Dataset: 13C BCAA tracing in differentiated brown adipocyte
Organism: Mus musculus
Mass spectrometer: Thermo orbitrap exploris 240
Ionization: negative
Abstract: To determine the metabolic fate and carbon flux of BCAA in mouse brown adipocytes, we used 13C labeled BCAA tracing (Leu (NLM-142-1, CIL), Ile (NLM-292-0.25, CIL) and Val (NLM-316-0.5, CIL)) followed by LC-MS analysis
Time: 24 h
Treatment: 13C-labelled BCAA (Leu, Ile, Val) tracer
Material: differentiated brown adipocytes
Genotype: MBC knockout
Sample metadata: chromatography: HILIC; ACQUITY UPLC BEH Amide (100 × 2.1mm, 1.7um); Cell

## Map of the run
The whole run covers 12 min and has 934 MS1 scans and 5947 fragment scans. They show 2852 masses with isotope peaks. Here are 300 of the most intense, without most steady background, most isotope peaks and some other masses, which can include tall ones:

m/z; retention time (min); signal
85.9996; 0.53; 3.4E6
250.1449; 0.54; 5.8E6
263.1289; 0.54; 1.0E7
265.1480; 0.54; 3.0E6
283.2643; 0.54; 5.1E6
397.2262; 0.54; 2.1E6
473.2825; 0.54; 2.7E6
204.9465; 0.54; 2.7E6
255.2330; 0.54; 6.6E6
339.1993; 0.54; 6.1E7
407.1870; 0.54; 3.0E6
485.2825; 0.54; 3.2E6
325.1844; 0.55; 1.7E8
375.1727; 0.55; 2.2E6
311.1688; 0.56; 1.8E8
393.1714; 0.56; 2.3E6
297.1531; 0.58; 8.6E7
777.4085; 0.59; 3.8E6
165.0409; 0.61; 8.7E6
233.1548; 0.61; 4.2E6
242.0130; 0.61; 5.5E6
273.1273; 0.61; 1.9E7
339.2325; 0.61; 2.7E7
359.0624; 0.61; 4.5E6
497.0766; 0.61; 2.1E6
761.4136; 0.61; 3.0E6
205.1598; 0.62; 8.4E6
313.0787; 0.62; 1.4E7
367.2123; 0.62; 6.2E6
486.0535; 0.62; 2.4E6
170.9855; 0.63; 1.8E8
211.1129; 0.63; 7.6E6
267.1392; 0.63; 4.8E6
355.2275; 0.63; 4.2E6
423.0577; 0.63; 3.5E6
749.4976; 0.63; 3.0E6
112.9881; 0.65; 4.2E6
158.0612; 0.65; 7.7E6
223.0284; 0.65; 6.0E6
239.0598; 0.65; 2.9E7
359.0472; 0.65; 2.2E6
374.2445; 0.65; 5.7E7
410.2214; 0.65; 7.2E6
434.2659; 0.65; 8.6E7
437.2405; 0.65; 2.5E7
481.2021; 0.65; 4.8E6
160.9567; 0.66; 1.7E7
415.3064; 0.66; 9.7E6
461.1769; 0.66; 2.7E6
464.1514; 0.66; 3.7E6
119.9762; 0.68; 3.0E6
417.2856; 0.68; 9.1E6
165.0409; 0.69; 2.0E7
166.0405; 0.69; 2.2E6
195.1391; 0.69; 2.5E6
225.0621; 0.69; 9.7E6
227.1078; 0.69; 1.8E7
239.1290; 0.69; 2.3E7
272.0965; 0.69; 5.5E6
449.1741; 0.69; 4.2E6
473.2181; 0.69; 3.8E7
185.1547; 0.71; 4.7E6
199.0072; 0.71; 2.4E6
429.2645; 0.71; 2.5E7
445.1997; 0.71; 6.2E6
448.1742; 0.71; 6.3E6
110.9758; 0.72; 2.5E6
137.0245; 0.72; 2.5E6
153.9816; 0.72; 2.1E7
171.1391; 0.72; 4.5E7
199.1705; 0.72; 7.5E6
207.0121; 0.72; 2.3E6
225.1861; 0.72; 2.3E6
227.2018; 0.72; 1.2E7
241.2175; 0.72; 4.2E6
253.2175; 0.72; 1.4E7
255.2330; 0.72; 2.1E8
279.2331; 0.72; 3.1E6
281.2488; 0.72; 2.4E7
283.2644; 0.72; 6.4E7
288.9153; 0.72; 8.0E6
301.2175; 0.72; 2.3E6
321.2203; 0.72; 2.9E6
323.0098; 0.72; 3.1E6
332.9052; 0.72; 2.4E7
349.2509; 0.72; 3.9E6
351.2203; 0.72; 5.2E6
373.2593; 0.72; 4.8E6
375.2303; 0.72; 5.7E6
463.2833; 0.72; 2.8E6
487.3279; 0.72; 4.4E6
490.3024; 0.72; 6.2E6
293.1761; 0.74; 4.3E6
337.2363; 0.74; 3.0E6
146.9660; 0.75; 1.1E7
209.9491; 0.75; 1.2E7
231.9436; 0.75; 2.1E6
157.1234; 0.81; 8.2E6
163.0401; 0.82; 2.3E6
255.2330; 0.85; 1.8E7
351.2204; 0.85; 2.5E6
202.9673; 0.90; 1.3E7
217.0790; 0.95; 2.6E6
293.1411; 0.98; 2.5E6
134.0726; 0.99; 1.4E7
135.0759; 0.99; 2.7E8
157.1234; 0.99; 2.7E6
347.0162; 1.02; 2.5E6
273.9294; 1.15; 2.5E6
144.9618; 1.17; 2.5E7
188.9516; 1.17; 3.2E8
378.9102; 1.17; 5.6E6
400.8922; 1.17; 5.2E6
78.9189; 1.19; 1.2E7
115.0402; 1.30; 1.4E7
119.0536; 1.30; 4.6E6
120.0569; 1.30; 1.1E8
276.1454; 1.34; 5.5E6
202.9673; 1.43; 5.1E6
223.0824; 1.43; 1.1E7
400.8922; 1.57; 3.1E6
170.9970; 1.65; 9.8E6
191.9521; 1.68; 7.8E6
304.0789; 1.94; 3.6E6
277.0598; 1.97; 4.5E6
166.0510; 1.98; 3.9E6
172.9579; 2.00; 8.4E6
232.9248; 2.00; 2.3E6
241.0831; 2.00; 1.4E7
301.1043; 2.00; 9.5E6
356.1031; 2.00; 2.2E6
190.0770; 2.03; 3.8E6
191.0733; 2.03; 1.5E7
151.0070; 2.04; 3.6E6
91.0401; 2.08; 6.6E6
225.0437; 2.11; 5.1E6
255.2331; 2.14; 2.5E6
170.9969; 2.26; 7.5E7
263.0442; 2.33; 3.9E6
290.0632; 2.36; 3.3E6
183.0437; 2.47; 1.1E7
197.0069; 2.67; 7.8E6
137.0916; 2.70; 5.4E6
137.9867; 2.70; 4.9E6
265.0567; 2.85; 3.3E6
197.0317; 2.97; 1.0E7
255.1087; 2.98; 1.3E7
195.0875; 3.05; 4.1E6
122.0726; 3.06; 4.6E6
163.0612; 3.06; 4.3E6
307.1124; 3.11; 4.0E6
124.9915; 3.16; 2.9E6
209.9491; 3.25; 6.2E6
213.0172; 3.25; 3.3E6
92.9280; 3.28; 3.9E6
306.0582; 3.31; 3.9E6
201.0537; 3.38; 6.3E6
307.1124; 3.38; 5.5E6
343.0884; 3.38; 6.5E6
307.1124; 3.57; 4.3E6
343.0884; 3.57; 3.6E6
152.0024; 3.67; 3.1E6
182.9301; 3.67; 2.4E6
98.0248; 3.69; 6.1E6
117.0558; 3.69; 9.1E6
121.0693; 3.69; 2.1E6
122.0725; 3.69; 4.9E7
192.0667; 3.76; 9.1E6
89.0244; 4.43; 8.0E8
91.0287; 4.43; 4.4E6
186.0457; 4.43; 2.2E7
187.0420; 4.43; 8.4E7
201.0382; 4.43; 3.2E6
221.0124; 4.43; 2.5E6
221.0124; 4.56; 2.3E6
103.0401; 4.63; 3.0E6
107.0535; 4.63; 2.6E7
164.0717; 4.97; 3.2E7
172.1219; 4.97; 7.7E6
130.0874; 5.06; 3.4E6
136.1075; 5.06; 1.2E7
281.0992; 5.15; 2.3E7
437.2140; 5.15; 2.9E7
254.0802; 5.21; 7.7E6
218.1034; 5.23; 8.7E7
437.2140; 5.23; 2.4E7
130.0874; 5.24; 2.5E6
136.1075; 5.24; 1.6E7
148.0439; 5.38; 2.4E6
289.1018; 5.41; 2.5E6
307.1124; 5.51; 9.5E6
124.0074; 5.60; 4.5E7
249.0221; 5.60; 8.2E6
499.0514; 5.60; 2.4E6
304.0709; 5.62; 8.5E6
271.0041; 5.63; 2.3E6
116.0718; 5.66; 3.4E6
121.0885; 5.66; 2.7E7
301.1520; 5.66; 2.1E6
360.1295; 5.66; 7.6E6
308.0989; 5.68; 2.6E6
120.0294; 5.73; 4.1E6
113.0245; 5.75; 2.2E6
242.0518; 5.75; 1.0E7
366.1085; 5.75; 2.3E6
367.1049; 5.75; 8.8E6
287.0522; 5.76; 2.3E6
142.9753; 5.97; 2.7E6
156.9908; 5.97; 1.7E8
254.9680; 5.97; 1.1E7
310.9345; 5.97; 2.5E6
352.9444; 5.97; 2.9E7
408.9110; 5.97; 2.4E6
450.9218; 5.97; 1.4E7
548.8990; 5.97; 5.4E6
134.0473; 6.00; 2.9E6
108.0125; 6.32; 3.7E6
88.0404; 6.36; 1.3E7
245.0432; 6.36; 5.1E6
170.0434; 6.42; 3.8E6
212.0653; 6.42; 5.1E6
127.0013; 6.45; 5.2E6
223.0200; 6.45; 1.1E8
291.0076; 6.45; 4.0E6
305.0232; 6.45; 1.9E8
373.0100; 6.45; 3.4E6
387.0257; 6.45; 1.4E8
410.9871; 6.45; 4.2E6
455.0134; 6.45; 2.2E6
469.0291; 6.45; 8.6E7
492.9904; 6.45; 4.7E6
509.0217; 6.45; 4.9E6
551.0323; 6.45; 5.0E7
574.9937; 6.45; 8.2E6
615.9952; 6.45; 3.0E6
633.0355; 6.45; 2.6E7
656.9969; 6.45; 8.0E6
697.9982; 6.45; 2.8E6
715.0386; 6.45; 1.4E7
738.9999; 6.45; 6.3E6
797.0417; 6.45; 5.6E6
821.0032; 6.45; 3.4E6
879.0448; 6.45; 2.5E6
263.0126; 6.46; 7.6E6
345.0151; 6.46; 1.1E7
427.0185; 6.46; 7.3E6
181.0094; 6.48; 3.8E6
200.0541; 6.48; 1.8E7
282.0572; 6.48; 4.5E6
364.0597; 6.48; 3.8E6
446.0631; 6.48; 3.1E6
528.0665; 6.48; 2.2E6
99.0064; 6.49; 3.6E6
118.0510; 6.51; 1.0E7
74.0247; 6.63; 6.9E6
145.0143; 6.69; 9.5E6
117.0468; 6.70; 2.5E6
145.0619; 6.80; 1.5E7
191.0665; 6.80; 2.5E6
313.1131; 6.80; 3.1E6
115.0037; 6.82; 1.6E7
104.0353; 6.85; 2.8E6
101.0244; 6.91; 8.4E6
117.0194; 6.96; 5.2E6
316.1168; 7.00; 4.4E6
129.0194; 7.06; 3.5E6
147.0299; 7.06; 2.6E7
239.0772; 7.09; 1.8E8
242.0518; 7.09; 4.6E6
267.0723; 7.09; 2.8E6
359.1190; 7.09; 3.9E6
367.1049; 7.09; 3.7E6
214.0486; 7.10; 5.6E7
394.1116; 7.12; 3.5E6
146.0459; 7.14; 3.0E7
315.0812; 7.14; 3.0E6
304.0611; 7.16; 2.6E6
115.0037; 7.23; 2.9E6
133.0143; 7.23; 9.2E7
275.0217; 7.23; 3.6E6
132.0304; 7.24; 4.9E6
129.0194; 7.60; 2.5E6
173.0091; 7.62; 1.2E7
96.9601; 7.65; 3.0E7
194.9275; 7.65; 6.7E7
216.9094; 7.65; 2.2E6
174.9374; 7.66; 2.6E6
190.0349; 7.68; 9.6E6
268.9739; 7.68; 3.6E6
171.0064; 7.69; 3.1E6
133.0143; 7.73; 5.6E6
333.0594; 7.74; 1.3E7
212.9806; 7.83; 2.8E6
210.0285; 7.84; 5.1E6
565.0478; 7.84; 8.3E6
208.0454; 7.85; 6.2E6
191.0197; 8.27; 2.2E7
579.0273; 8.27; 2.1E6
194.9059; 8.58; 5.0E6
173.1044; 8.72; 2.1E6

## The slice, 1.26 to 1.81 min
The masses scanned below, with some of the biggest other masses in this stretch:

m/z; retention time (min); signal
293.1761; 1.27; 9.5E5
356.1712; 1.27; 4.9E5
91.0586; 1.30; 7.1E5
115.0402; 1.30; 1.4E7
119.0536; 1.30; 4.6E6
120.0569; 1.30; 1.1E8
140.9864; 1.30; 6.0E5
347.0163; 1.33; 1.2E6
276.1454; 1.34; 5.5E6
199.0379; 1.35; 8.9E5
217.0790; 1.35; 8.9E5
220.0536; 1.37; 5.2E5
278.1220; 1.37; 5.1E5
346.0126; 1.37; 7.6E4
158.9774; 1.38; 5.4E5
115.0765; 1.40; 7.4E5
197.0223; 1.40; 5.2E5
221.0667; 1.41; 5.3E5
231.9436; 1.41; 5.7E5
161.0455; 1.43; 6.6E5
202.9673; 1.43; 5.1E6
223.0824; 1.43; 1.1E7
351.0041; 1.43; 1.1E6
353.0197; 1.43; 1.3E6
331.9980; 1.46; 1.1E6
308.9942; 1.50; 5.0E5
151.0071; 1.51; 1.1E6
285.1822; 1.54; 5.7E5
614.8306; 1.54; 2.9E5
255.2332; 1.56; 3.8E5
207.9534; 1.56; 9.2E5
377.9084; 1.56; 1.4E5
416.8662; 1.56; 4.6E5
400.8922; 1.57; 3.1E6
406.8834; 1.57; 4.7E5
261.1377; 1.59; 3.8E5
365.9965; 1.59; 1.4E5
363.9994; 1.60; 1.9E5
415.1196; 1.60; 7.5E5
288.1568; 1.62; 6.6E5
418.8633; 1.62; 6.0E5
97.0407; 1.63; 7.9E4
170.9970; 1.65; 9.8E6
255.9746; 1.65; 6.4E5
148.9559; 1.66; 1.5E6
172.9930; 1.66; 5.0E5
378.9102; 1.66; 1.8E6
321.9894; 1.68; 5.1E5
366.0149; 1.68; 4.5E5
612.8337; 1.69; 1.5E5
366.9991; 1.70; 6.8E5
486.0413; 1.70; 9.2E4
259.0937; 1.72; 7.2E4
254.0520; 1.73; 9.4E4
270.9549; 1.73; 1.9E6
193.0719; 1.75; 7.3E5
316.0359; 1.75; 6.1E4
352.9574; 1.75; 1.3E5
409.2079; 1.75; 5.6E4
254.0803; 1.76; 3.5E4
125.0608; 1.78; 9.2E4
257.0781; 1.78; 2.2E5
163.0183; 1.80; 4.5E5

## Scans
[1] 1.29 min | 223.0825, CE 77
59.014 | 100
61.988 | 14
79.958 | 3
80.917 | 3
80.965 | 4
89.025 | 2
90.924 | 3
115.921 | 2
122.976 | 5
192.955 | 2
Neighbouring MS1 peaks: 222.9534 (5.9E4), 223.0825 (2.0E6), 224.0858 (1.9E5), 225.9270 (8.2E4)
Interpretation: Composition C8H15O7-; not identified further. This scan alone may not settle the call.
Peaks: 59.014 = C2H3O2-

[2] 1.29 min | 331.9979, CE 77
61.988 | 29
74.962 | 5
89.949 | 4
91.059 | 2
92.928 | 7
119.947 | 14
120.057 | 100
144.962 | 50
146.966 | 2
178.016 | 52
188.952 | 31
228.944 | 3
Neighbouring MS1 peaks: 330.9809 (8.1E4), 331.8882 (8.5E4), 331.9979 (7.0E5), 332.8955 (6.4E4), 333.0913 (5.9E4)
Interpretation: Likely metal adduct ion.

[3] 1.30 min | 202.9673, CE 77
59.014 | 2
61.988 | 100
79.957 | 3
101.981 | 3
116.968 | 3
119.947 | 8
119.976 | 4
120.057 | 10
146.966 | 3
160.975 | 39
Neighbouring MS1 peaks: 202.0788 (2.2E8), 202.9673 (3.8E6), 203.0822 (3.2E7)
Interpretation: Composition C8H5Cl2O2-; not identified further. This scan alone may not settle the call. Some main peaks are unassigned, so the spectrum may be mixed. The spectrum may be mixed.

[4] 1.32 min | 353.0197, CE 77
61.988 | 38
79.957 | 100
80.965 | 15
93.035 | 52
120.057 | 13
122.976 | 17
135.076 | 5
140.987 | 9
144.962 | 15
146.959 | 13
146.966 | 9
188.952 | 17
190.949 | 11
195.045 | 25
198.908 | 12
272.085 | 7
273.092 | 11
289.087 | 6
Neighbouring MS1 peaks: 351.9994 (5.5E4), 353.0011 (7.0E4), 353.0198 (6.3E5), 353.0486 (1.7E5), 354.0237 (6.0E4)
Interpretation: Fragments with one fitting formula: 120.057 C6H6N3-, 93.035 C6H5O-. Commonly read as 93.035 (phenolate), though other structures fit. Tentative formulas, best first: C12H9N4O7S-, score 0.15. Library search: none.

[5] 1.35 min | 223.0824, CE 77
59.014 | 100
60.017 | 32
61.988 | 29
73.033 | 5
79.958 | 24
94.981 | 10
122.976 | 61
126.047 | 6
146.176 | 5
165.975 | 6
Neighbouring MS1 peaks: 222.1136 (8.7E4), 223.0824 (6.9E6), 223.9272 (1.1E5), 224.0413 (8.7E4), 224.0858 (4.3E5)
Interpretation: Composition C8H15O7-; not identified further. Some main peaks are unassigned, so the spectrum may be mixed.

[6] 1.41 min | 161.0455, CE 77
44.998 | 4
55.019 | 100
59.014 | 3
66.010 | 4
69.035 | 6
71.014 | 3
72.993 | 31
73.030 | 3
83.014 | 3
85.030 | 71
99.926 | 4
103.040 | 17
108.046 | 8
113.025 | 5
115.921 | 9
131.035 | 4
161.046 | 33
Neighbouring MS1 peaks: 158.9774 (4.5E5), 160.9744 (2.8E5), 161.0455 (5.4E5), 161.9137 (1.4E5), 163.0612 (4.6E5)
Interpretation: Composition C6H9O5-; not identified further.
Peaks: 161.046 = C6H9O5- (precursor); 113.025 = C5H5O3- (loss of CH4O2); 103.040 = C4H7O3- (loss of C2H2O2); 85.030 = C4H5O2- (loss of C2H4O3); 72.993 = C2HO3- (loss of C4H8O2); 69.035 = C4H5O- (loss of C2H4O4); 55.019 = C3H3O-; 44.998 = CHO2-

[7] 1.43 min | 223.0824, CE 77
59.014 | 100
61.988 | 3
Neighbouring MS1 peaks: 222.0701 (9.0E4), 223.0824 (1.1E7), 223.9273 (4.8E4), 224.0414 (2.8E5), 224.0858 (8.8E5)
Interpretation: Composition C8H15O7-; not identified further.
Peaks: 59.014 = C2H3O2-

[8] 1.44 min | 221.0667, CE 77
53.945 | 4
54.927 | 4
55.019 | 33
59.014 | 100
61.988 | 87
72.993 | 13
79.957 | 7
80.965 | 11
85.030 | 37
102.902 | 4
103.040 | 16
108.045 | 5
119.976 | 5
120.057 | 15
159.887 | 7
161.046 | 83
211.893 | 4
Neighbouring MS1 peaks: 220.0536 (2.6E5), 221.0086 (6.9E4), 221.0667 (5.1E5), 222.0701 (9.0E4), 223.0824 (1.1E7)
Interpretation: Appears at about the same time as scan 6, and the two masses fit one molecule, C6H10O5, as [M-H]- there and [M+CH3COO]- here. The ion is then C8H13O7-.
Peaks: 161.046 = C6H9O5- (loss of C2H4O2); 103.040 = C4H7O3-; 85.030 = C4H5O2-; 72.993 = C2HO3-; 59.014 = C2H3O2-; 55.019 = C3H3O-

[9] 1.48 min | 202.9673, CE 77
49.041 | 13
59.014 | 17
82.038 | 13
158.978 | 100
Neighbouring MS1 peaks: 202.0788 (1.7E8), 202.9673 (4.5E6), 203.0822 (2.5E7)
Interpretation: Likely formula C8H6Cl2O2 ([M-H]-, ion C8H5Cl2O2-). This scan alone may not settle the call. The spectrum may be mixed.
Peaks: 158.978 = C7H5Cl2- (loss of CO2); 59.014 = C2H3O2-

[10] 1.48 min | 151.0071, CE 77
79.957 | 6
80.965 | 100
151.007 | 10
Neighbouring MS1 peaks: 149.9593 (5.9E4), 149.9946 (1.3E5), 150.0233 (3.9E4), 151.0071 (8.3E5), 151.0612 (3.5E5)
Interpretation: Likely 3-oxobutane-1-sulfonic acid, CC(=O)CCS(=O)(=O)O (C4H8O4S, [M-H]-). Class: Organic sulfonic acids and derivatives.
Possible structures for C4H8O4S [M-H]- (probability): 0.76 3-oxobutane-1-sulfonic acid, CC(=O)CCS(=O)(=O)O; 0.24 none of these
Peaks: 151.007 = C4H7O4S- (precursor); 80.965 = HO3S- (loss of C4H6O)

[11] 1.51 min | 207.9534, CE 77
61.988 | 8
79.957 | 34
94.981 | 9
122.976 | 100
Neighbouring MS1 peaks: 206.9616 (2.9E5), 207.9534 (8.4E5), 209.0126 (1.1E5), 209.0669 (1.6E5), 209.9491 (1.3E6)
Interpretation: Likely inorganic or metal-containing ion.

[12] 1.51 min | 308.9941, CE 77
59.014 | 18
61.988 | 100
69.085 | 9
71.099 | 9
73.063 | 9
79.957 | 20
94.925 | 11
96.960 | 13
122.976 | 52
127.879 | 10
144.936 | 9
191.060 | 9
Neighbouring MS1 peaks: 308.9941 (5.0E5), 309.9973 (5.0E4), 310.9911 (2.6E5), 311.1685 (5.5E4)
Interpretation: Likely inorganic or metal-containing ion.

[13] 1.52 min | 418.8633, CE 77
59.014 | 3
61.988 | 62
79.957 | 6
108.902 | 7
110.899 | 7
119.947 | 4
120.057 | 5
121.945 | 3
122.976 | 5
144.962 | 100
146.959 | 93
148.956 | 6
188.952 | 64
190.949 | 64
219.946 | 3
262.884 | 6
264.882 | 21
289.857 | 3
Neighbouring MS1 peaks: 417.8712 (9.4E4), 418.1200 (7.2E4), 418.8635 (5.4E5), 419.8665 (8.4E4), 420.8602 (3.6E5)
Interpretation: Likely inorganic or metal-containing ion.

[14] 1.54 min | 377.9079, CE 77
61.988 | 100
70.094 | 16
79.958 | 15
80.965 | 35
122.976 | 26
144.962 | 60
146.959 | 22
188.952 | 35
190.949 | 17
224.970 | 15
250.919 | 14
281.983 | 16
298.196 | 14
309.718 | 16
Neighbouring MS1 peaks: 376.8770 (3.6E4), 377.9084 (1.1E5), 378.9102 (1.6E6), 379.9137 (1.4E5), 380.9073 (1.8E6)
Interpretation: Likely inorganic or metal-containing ion.

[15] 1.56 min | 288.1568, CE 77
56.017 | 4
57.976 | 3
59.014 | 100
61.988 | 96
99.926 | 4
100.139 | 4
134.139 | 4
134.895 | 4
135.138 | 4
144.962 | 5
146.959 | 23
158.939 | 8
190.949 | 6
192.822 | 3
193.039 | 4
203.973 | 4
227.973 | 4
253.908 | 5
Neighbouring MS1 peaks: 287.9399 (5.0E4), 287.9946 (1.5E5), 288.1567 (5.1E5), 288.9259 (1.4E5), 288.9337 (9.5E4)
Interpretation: Fragments with one fitting formula: 59.014 C2H3O2-. Tentative formulas, best first: C12H22N3O5-, score 0.11. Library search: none.

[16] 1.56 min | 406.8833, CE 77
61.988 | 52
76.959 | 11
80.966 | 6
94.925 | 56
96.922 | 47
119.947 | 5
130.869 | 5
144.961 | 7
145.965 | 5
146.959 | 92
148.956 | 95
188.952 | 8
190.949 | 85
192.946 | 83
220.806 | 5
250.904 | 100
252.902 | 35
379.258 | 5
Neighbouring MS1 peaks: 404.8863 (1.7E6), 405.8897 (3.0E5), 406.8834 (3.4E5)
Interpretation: Likely inorganic or metal-containing ion.

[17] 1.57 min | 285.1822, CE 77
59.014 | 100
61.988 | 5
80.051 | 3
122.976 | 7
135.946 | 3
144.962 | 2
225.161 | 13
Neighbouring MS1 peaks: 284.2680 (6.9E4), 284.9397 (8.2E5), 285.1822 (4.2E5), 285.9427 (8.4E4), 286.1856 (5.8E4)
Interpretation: Best ion formula, uncertain: C14H25N2O4-. The spectrum may be mixed.
Peaks: 225.161 = C12H21N2O2- (loss of C2H4O2); 59.014 = C2H3O2-

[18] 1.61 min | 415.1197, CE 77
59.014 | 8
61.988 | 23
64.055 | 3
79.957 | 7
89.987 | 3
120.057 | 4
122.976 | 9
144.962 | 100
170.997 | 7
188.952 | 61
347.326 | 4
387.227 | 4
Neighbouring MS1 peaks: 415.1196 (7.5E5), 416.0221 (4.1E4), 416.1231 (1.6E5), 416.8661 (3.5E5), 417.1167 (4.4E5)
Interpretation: Tentative formulas, best first: C19H25Cl2N2O4-, score 0.55. Assuming C19H25Cl2N2O4-: fragments: 188.952 C7H3Cl2O2-, 170.997 C6H4ClN2O2-, 144.962 C6H3Cl2-, 59.014 C2H3O2-. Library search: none.

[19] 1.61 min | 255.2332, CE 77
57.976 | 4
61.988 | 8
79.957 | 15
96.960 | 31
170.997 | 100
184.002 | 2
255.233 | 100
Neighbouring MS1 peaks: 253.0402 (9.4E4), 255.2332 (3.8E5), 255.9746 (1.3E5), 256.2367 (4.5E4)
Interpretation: Best ion formula, uncertain: C16H31O2-. Some main peaks are unassigned, so the spectrum may be mixed.

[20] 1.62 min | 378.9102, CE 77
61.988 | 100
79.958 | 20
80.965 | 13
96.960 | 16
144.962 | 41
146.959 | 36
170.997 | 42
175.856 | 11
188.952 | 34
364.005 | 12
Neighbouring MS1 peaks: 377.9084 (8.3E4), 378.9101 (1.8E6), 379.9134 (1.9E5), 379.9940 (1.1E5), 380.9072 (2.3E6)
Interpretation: Likely inorganic or metal-containing ion.

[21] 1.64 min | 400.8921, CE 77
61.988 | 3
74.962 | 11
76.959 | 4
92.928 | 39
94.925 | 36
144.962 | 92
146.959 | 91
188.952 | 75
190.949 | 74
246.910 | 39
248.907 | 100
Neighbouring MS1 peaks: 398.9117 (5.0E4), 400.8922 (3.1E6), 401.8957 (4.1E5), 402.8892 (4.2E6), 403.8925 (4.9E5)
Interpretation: Likely inorganic or metal-containing ion.

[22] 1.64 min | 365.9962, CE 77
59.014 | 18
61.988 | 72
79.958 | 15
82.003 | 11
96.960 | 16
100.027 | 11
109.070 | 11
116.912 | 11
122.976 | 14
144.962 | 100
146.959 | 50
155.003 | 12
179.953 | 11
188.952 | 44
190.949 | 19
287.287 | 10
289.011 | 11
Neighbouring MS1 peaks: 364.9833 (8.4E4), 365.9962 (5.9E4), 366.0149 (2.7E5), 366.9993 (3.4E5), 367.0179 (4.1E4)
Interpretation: Likely inorganic or metal-containing ion. The spectrum may be mixed.

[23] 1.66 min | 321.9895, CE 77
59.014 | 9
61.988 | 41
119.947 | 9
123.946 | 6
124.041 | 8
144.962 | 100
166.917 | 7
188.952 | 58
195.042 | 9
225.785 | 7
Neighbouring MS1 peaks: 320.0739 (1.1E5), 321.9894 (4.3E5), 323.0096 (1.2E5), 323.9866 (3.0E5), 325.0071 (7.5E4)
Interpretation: Likely inorganic or metal-containing ion. This scan alone may not settle the call.

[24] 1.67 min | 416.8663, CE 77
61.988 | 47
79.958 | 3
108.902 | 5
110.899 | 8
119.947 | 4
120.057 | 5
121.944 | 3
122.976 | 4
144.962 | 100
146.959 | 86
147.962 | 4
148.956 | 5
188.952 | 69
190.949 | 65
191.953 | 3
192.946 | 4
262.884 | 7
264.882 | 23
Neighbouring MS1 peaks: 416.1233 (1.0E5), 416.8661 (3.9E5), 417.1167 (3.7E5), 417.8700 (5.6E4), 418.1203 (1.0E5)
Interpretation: Likely inorganic or metal-containing ion. The spectrum may be mixed.

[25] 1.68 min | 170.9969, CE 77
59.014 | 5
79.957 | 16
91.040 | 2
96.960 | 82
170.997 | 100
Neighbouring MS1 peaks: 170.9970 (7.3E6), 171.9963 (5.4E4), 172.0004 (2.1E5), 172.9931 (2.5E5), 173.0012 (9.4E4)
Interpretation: Composition C3H7O6S-; not identified further. Class: Organic sulfuric acids and derivatives.
Peaks: 170.997 = C3H7O6S- (precursor); 96.960 = HO4S- (loss of C3H6O2); 59.014 = C2H3O2-

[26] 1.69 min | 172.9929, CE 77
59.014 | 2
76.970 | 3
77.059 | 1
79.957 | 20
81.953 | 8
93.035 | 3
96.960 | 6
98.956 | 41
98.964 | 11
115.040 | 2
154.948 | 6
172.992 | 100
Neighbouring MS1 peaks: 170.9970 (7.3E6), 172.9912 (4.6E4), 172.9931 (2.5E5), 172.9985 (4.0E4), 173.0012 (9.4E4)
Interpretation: Likely inorganic or metal-containing ion.

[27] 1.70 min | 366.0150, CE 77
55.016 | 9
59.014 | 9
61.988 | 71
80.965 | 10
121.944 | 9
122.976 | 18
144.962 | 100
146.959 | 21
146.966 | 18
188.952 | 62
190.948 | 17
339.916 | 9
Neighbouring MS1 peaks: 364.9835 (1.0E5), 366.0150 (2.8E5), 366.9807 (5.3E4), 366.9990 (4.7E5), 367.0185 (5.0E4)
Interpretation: Likely inorganic or metal-containing ion.

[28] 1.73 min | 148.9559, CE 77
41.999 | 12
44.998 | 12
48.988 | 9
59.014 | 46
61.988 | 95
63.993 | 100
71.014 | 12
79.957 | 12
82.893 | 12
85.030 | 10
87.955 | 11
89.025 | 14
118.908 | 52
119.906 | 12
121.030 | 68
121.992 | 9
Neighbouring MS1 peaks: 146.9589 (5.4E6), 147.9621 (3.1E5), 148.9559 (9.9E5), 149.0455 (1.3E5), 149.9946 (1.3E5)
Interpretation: No confident formula. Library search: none.

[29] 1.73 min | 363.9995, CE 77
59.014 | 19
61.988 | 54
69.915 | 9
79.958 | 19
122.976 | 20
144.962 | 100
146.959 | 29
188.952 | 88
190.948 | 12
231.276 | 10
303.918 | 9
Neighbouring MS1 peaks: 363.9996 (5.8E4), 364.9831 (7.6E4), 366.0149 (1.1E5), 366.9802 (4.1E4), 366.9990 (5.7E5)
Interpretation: Likely inorganic or metal-containing ion.

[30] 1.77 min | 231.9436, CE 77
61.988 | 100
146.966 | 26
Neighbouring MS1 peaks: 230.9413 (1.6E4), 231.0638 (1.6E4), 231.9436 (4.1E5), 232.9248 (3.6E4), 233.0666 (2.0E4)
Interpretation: Likely inorganic or metal-containing ion.

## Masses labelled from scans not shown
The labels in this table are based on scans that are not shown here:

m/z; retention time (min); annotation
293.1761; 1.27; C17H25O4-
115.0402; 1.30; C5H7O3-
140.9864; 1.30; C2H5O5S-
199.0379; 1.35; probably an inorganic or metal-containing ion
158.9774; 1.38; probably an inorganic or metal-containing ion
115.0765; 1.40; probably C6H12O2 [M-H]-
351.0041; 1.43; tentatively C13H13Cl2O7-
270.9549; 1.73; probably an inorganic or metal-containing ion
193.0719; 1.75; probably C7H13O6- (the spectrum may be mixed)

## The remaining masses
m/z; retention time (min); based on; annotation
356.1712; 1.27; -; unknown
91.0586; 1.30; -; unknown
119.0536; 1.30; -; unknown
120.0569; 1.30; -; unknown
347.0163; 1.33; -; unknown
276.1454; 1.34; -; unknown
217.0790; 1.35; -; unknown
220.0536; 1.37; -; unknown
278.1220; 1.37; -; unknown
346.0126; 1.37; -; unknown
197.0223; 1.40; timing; probably [M+Cl]- of the molecule that gives 161.0455 (C6H10O5)
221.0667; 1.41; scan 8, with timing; probably [M+CH3COO]- of the molecule that gives 161.0455 (C6H10O5)
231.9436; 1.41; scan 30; probably an inorganic or metal-containing ion
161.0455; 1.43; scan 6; C6H9O5-, which with 221.0667 and 197.0223 fits [M-H]- of C6H10O5
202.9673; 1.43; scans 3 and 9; probably C8H6Cl2O2 [M-H]- (the spectrum may be mixed)
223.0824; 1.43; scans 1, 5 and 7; probably C8H15O7-
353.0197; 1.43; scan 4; unknown
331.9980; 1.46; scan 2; probably a metal adduct ion
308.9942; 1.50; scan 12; probably an inorganic or metal-containing ion
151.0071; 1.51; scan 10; likely 3-oxobutane-1-sulfonic acid, C4H8O4S [M-H]-
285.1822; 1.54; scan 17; tentatively C14H25N2O4- (the spectrum may be mixed), which with 261.1377 and 288.1568 fits [M+CH3COO]- of C12H22N2O2
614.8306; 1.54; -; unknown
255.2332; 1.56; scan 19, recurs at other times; tentatively C16H31O2- (the spectrum may be mixed) (perhaps background, or a peak's tail)
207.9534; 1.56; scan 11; probably an inorganic or metal-containing ion
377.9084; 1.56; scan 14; probably an inorganic or metal-containing ion
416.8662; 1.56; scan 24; probably an inorganic or metal-containing ion
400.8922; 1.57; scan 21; probably an inorganic or metal-containing ion
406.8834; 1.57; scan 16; probably an inorganic or metal-containing ion
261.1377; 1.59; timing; probably [M+Cl]- of the molecule that gives 285.1822 (tentatively C12H22N2O2)
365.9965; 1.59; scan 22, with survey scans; probably an isotope peak of 363.9994
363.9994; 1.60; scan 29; probably an inorganic or metal-containing ion
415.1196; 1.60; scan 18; unknown
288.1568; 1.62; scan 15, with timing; probably [M+NO3]- of the molecule that gives 285.1822 (tentatively C12H22N2O2)
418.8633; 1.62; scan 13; probably an inorganic or metal-containing ion
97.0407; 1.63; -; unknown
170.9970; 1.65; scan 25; C3H7O6S-
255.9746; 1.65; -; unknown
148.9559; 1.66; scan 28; unknown
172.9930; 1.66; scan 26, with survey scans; probably an isotope peak of 170.9970
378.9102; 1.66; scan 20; probably an inorganic or metal-containing ion
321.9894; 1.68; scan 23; probably an inorganic or metal-containing ion
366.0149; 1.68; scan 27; probably an inorganic or metal-containing ion
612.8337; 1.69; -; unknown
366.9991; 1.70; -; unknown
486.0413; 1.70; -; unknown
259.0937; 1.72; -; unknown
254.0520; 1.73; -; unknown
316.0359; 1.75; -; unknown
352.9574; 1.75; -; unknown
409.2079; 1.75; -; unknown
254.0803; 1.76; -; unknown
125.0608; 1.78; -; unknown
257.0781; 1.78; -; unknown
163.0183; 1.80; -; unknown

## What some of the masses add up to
- At 1.43 min, 3 masses probably come from one molecule, C6H10O5: 161.0455 [M-H]-, 221.0667 [M+CH3COO]- and 197.0223 [M+Cl]-.
- At 1.54 min, 3 masses probably come from one molecule, C12H22N2O2: 285.1822 [M+CH3COO]-, 261.1377 [M+Cl]- and 288.1568 [M+NO3]-.